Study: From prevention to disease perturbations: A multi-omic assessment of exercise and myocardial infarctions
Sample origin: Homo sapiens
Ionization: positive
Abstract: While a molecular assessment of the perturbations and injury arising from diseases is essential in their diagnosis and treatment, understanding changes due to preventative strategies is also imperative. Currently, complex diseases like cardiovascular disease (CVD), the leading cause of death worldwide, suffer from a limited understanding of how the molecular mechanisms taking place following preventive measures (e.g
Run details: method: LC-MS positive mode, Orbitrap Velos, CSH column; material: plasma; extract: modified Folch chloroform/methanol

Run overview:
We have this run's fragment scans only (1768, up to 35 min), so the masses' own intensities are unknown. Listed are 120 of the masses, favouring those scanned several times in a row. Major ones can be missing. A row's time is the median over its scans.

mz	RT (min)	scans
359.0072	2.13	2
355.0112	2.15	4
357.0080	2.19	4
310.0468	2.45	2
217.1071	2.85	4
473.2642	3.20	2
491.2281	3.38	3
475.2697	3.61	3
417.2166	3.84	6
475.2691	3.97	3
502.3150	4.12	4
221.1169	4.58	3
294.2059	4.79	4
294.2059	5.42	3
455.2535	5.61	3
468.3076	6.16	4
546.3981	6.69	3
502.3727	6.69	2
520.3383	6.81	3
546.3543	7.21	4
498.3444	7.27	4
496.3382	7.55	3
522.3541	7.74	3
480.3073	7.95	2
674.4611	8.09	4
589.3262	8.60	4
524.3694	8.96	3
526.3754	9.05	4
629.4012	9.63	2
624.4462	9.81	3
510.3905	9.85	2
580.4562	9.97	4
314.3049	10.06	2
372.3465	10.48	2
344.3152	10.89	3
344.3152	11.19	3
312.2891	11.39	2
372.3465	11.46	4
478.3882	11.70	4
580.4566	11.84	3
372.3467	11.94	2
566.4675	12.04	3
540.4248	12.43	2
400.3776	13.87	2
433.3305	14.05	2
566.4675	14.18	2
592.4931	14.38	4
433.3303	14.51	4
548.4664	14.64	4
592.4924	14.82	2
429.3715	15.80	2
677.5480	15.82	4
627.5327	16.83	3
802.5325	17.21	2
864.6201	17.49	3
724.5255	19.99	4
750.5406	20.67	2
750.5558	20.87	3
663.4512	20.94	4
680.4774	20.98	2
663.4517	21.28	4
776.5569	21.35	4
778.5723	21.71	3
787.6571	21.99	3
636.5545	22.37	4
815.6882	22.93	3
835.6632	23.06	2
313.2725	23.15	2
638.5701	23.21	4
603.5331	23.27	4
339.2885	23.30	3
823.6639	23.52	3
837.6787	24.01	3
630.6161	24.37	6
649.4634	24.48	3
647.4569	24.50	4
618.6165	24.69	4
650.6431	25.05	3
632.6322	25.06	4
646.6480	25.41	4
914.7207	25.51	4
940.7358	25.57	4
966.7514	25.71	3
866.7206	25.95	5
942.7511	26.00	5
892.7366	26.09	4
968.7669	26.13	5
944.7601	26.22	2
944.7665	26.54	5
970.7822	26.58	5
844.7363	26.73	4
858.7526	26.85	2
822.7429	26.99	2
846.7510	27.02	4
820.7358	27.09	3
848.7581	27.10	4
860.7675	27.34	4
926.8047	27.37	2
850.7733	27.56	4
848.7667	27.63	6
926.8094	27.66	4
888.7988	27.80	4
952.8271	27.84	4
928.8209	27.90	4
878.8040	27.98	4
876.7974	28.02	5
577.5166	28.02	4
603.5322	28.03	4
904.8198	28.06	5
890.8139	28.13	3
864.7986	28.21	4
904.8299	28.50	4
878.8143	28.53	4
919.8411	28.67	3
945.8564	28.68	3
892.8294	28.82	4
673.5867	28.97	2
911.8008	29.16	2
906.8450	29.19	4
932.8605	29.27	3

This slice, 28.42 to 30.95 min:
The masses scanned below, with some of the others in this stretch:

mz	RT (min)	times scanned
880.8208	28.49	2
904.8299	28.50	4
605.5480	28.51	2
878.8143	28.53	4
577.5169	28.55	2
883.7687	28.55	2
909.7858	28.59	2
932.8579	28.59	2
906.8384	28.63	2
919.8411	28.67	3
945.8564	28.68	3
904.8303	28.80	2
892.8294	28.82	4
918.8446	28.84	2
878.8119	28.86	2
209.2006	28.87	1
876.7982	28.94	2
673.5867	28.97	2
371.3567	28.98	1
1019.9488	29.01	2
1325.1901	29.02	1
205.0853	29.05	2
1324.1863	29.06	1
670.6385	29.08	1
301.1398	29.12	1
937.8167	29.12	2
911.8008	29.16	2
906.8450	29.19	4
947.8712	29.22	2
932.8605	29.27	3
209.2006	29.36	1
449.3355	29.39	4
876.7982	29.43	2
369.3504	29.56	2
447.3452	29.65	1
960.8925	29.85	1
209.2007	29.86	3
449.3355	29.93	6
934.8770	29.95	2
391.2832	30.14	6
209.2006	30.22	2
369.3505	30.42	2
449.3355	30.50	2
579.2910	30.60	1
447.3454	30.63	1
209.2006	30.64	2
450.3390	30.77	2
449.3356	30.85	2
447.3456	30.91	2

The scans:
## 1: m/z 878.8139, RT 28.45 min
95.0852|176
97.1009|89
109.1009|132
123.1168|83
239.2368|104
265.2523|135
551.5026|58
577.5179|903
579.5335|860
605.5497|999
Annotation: triacylglycerol; TG 52:1; C55H104O6; [M+NH4]+. Sum composition; the individual chains are not resolved.
Fragment ions: m/z 605.5497 C39H73O4+; m/z 579.5335 C37H71O4+; m/z 577.5179 C37H69O4+; m/z 551.5026 C35H67O4+; m/z 265.2523 C18H33O+; m/z 239.2368 C16H31O+; m/z 123.1168 C9H15+; m/z 109.1009 C8H13+; m/z 97.1009 C7H13+; m/z 95.0852 C7H11+

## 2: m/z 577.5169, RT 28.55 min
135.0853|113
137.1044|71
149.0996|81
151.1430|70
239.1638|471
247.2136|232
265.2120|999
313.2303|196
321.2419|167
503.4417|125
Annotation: The ion is C37H69O4+. A better scan would help confirm this.

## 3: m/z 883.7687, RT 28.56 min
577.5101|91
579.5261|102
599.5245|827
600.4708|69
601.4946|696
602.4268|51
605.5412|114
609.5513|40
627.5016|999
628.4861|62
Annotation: Comes out with scan 1, and together they fit one molecule, C55H104O6, as [M+NH4]+ there and [M+Na]+ here. So this ion is probably C55H104NaO6+.

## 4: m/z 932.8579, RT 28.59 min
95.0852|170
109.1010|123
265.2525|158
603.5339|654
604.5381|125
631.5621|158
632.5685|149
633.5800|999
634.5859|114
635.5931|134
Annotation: Lipid: TG 56:2 (C59H110O6, [M+NH4]+).
Fragment ions: m/z 633.5800 C41H77O4+; m/z 603.5339 C39H71O4+; m/z 265.2525 C18H33O+; m/z 109.1010 C8H13+; m/z 95.0852 C7H11+

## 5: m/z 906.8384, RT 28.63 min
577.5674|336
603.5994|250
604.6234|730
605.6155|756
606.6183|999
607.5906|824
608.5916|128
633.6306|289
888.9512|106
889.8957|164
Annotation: Tentative composition C57H110NO6+. What was isolated is the M+2 isotope of that ion.

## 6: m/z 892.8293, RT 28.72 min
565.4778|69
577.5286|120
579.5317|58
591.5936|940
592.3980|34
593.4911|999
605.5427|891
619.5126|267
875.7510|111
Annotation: Tentative composition C56H110NO6+.

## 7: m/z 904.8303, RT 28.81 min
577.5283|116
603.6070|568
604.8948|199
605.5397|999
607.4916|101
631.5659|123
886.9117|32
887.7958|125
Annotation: The ion is C57H110NO6+.

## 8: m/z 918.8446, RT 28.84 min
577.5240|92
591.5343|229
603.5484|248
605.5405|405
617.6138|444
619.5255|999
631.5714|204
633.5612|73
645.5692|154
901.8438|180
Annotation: The ion is C58H112NO6+. A better scan would help confirm this.

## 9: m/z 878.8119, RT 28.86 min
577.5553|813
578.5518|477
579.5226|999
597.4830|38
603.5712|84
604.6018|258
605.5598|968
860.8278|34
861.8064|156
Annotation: The ion is C55H108NO6+. Likely class: Glycerolipids.
Fragment ions: m/z 604.6018 C40H78NO2+; m/z 603.5712 C40H75O3+; m/z 578.5518 C37H72NO3+; m/z 577.5553 C38H73O3+

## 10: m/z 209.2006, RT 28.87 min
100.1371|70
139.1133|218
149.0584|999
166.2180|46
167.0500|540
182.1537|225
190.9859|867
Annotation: The ion is C13H25N2+. A better scan would help confirm this. Much of the strong signal is not assigned to this ion.

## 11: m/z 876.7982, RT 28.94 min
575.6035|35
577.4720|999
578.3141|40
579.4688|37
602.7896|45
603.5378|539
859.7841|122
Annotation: The ion is C55H106NO6+. A better scan would help confirm this.

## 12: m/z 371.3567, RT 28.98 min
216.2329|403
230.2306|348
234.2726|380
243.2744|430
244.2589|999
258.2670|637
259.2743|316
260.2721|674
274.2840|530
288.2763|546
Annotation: Tentative composition C27H45+. What was isolated is the M+2 isotope of that ion.

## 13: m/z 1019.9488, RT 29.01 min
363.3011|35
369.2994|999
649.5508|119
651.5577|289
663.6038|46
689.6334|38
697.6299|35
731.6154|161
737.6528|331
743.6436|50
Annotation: Tentative composition C72H123O2+. A better scan would help confirm this. Much of the strong signal is not assigned to this ion.

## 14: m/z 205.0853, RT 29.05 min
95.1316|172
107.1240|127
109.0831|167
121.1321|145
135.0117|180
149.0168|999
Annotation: Tentative composition C12H13O3+. Much of the strong signal is not assigned to this ion.

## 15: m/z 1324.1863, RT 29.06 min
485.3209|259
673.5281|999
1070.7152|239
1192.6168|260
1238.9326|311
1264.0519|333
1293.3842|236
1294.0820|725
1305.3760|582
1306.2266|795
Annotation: The ion is C90H156NaO4+. Another ion of the same compound would help confirm this.

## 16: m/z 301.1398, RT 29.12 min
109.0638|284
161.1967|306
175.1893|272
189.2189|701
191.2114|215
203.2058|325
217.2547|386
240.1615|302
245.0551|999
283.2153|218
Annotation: Tentative composition C16H22NaO4+. A better scan would help confirm this.

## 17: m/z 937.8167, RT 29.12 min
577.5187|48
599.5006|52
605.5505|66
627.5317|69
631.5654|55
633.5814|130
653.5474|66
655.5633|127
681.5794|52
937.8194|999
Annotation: Ion C59H110NaO6+, likely [M+Na]+ of C59H110O6; structure open. Likely class: Glycerolipids.
Fragment ions: m/z 937.8194 precursor; m/z 681.5794 C43H78NaO4+; m/z 653.5474 C41H74NaO4+; m/z 633.5814 C41H77O4+; m/z 605.5505 C39H73O4+; m/z 577.5187 C37H69O4+

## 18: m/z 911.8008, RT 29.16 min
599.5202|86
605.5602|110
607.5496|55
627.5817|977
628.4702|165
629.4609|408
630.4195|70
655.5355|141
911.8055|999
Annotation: The ion is C57H108NaO6+. A better scan would help confirm this. Much of the strong signal is not assigned to this ion.

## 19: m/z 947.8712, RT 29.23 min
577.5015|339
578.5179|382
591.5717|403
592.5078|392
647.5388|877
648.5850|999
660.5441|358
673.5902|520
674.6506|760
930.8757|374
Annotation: Tentative composition C59H115N2O6+. A better scan would help confirm this.

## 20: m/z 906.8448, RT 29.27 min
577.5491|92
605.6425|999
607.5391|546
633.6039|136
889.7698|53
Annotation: Tentative composition C57H112NO6+. A better scan would help confirm this.

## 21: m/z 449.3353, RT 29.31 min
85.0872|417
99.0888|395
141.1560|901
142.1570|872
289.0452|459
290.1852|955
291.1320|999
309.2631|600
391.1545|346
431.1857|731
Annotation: Tentative composition C26H45N2O4+. A better scan would help confirm this. Much of the strong signal is not assigned to this ion.

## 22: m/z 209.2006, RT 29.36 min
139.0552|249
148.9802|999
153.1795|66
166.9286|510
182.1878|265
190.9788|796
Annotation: The ion is C13H25N2+. A better scan would help confirm this. Much of the strong signal is not assigned to this ion.

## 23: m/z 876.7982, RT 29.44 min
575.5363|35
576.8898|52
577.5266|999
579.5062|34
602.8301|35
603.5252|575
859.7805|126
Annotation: Tentative composition C55H106NO6+. A better scan would help confirm this.

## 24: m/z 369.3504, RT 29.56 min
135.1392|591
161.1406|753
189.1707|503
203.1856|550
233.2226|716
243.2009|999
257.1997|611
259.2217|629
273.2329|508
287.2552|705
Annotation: The ion is C27H45+. A better scan would help confirm this. Much of the strong signal is not assigned to this ion.

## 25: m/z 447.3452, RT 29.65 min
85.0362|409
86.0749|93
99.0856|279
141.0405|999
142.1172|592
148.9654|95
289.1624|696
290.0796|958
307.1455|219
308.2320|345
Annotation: Tentative composition C28H47O4+. A better scan would help confirm this. Much of the strong signal is not assigned to this ion.

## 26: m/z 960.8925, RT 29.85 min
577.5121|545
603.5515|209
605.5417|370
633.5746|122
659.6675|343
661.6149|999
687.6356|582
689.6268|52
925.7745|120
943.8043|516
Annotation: The ion is C61H118NO6+. Likely class: Glycerolipids.
Fragment ions: m/z 661.6149 C43H81O4+; m/z 659.6675 C45H87O2+

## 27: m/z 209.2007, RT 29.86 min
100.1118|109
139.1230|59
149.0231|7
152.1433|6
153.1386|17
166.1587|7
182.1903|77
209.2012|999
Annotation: Ion C13H25N2+, likely [M+H]+ of C13H24N2; structure open.
Fragment ions: m/z 209.2012 precursor; m/z 182.1903 C12H24N+ (loss of HCN); m/z 166.1587 C11H20N+ (loss of C2H5N); m/z 153.1386 C9H17N2+ (loss of C4H8); m/z 152.1433 C10H18N+ (loss of C3H7N); m/z 139.1230 C8H15N2+ (loss of C5H10); m/z 100.1118 C6H14N+

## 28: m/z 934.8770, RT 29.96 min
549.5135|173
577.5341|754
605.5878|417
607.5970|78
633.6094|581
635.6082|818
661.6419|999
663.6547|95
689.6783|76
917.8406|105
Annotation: The ion is C59H116NO6+.

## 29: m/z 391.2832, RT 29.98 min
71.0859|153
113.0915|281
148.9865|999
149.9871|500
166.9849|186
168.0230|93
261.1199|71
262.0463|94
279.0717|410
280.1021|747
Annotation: Ion C24H39O4+, likely [M+H]+ of C24H38O4; structure open. Much of the strong signal is not assigned to this ion.

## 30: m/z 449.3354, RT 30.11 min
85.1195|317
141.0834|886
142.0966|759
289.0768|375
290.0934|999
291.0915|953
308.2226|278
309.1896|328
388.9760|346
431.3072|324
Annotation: Tentative composition C26H45N2O4+. A better scan would help confirm this. Much of the strong signal is not assigned to this ion.

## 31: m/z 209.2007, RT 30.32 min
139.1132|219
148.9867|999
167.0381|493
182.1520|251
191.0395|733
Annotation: Reads as siloxane background ion. A better scan would help confirm this.

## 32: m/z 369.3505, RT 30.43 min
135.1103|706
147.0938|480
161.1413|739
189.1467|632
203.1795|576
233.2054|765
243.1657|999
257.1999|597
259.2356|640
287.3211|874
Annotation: The ion is C27H45+. A better scan would help confirm this. Much of the strong signal is not assigned to this ion.

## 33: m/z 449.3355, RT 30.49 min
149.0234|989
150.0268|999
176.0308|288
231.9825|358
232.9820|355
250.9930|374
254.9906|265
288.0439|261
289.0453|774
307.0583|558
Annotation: Tentative composition C26H45N2O4+. A better scan would help confirm this.

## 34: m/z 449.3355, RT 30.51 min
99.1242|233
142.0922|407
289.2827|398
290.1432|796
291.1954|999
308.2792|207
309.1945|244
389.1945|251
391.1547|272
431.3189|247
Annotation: Tentative composition C26H45N2O4+.

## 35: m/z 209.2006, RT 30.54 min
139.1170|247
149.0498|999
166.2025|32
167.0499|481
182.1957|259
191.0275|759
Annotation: Reads as siloxane background ion. A better scan would help confirm this.

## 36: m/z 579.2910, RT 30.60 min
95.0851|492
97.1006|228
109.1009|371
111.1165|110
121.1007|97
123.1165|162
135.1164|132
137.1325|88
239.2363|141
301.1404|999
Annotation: Tentative composition C32H44NaO8+.
Fragment ions: m/z 301.1404 C16H22NaO4+; m/z 239.2363 C16H31O+; m/z 137.1325 C10H17+; m/z 135.1164 C10H15+; m/z 123.1165 C9H15+; m/z 121.1007 C9H13+; m/z 111.1165 C8H15+; m/z 109.1009 C8H13+; m/z 97.1006 C7H13+; m/z 95.0851 C7H11+

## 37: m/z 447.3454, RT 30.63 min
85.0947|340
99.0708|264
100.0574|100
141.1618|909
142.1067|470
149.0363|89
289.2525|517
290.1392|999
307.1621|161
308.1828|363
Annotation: Tentative composition C28H47O4+. Much of the strong signal is not assigned to this ion.

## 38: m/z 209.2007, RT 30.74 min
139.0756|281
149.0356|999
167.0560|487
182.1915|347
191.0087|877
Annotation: Formula: undetermined. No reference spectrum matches.

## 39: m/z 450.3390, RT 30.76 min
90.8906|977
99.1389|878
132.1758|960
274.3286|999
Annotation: Tentative composition C26H45N2O4+. What was isolated is the M+1 isotope of that ion.

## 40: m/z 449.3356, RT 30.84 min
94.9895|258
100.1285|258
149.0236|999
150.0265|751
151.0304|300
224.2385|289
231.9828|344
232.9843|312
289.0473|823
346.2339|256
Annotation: Tentative composition C26H45N2O4+.

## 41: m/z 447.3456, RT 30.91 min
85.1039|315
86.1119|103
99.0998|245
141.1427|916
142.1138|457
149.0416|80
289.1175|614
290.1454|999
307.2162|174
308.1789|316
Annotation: Tentative composition C28H47O4+. A better scan would help confirm this. Much of the strong signal is not assigned to this ion.

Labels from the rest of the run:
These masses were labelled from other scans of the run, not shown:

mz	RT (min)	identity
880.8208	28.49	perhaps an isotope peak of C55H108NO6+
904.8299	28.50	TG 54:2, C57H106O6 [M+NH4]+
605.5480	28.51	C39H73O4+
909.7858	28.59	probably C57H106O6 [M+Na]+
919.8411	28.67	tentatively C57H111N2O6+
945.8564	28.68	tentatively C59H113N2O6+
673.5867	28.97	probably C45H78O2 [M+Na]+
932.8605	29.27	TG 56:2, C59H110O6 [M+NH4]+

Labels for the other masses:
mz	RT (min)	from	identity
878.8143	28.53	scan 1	TG 52:1, C55H104O6 [M+NH4]+
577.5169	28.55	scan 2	probably C37H69O4+
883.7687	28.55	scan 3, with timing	probably [M+Na]+ of the molecule that gives 878.8143 (TG 52:1)
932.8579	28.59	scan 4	TG 56:2, C59H110O6 [M+NH4]+
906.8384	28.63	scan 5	perhaps an isotope peak of C57H110NO6+
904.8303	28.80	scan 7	probably C57H110NO6+
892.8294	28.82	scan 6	tentatively C56H110NO6+
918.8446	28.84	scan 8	probably C58H112NO6+
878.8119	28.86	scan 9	C55H108NO6+
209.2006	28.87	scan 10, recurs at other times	probably C13H25N2+ (the spectrum may be mixed) (perhaps background, or a peak's tail)
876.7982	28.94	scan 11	probably C55H106NO6+
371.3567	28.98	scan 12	perhaps an isotope peak of C27H45+
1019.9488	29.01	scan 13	tentatively C72H123O2+ (the spectrum may be mixed)
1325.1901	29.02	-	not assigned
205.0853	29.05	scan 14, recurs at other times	tentatively C12H13O3+ (the spectrum may be mixed) (perhaps background, or a peak's tail)
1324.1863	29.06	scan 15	probably C90H156NaO4+
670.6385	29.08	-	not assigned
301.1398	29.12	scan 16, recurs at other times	tentatively C16H22NaO4+ (perhaps background, or a peak's tail)
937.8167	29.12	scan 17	probably C59H110O6 [M+Na]+
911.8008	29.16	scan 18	probably C57H108NaO6+ (the spectrum may be mixed)
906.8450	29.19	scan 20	tentatively C57H112NO6+
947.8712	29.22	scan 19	tentatively C59H115N2O6+
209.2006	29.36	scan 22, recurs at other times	probably C13H25N2+ (the spectrum may be mixed) (perhaps background, or a peak's tail)
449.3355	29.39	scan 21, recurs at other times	tentatively C26H45N2O4+ (the spectrum may be mixed) (perhaps background, or a peak's tail)
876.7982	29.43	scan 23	tentatively C55H106NO6+
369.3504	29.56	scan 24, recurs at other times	probably C27H45+ (the spectrum may be mixed) (perhaps background, or a peak's tail)
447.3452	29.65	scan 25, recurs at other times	tentatively C28H47O4+ (the spectrum may be mixed) (perhaps background, or a peak's tail)
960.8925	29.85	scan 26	C61H118NO6+
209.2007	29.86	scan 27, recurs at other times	probably C13H24N2 [M+H]+ (perhaps background, or a peak's tail)
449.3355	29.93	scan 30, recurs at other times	tentatively C26H45N2O4+ (the spectrum may be mixed) (perhaps background, or a peak's tail)
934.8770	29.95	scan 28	probably C59H116NO6+
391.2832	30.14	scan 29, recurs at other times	probably C24H38O4 [M+H]+ (the spectrum may be mixed) (perhaps background, or a peak's tail)
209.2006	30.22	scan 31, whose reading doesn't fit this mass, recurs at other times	not assigned (perhaps background, or a peak's tail)
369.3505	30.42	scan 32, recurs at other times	probably C27H45+ (the spectrum may be mixed) (perhaps background, or a peak's tail)
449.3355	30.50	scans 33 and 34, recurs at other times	tentatively C26H45N2O4+ (perhaps background, or a peak's tail)
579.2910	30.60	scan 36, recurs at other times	tentatively C32H44NaO8+ (perhaps background, or a peak's tail)
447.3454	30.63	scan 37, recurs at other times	tentatively C28H47O4+ (the spectrum may be mixed) (perhaps background, or a peak's tail)
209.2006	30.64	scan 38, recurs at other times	not assigned (perhaps background, or a peak's tail)
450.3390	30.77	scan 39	perhaps an isotope peak of C26H45N2O4+
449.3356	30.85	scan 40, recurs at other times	tentatively C26H45N2O4+ (perhaps background, or a peak's tail)
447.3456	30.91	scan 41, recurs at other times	tentatively C28H47O4+ (the spectrum may be mixed) (perhaps background, or a peak's tail)

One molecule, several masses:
- At 28.53 min, 2 masses probably come from one molecule, TG 52:1 (C55H104O6): 878.8143 [M+NH4]+ and 883.7687 [M+Na]+.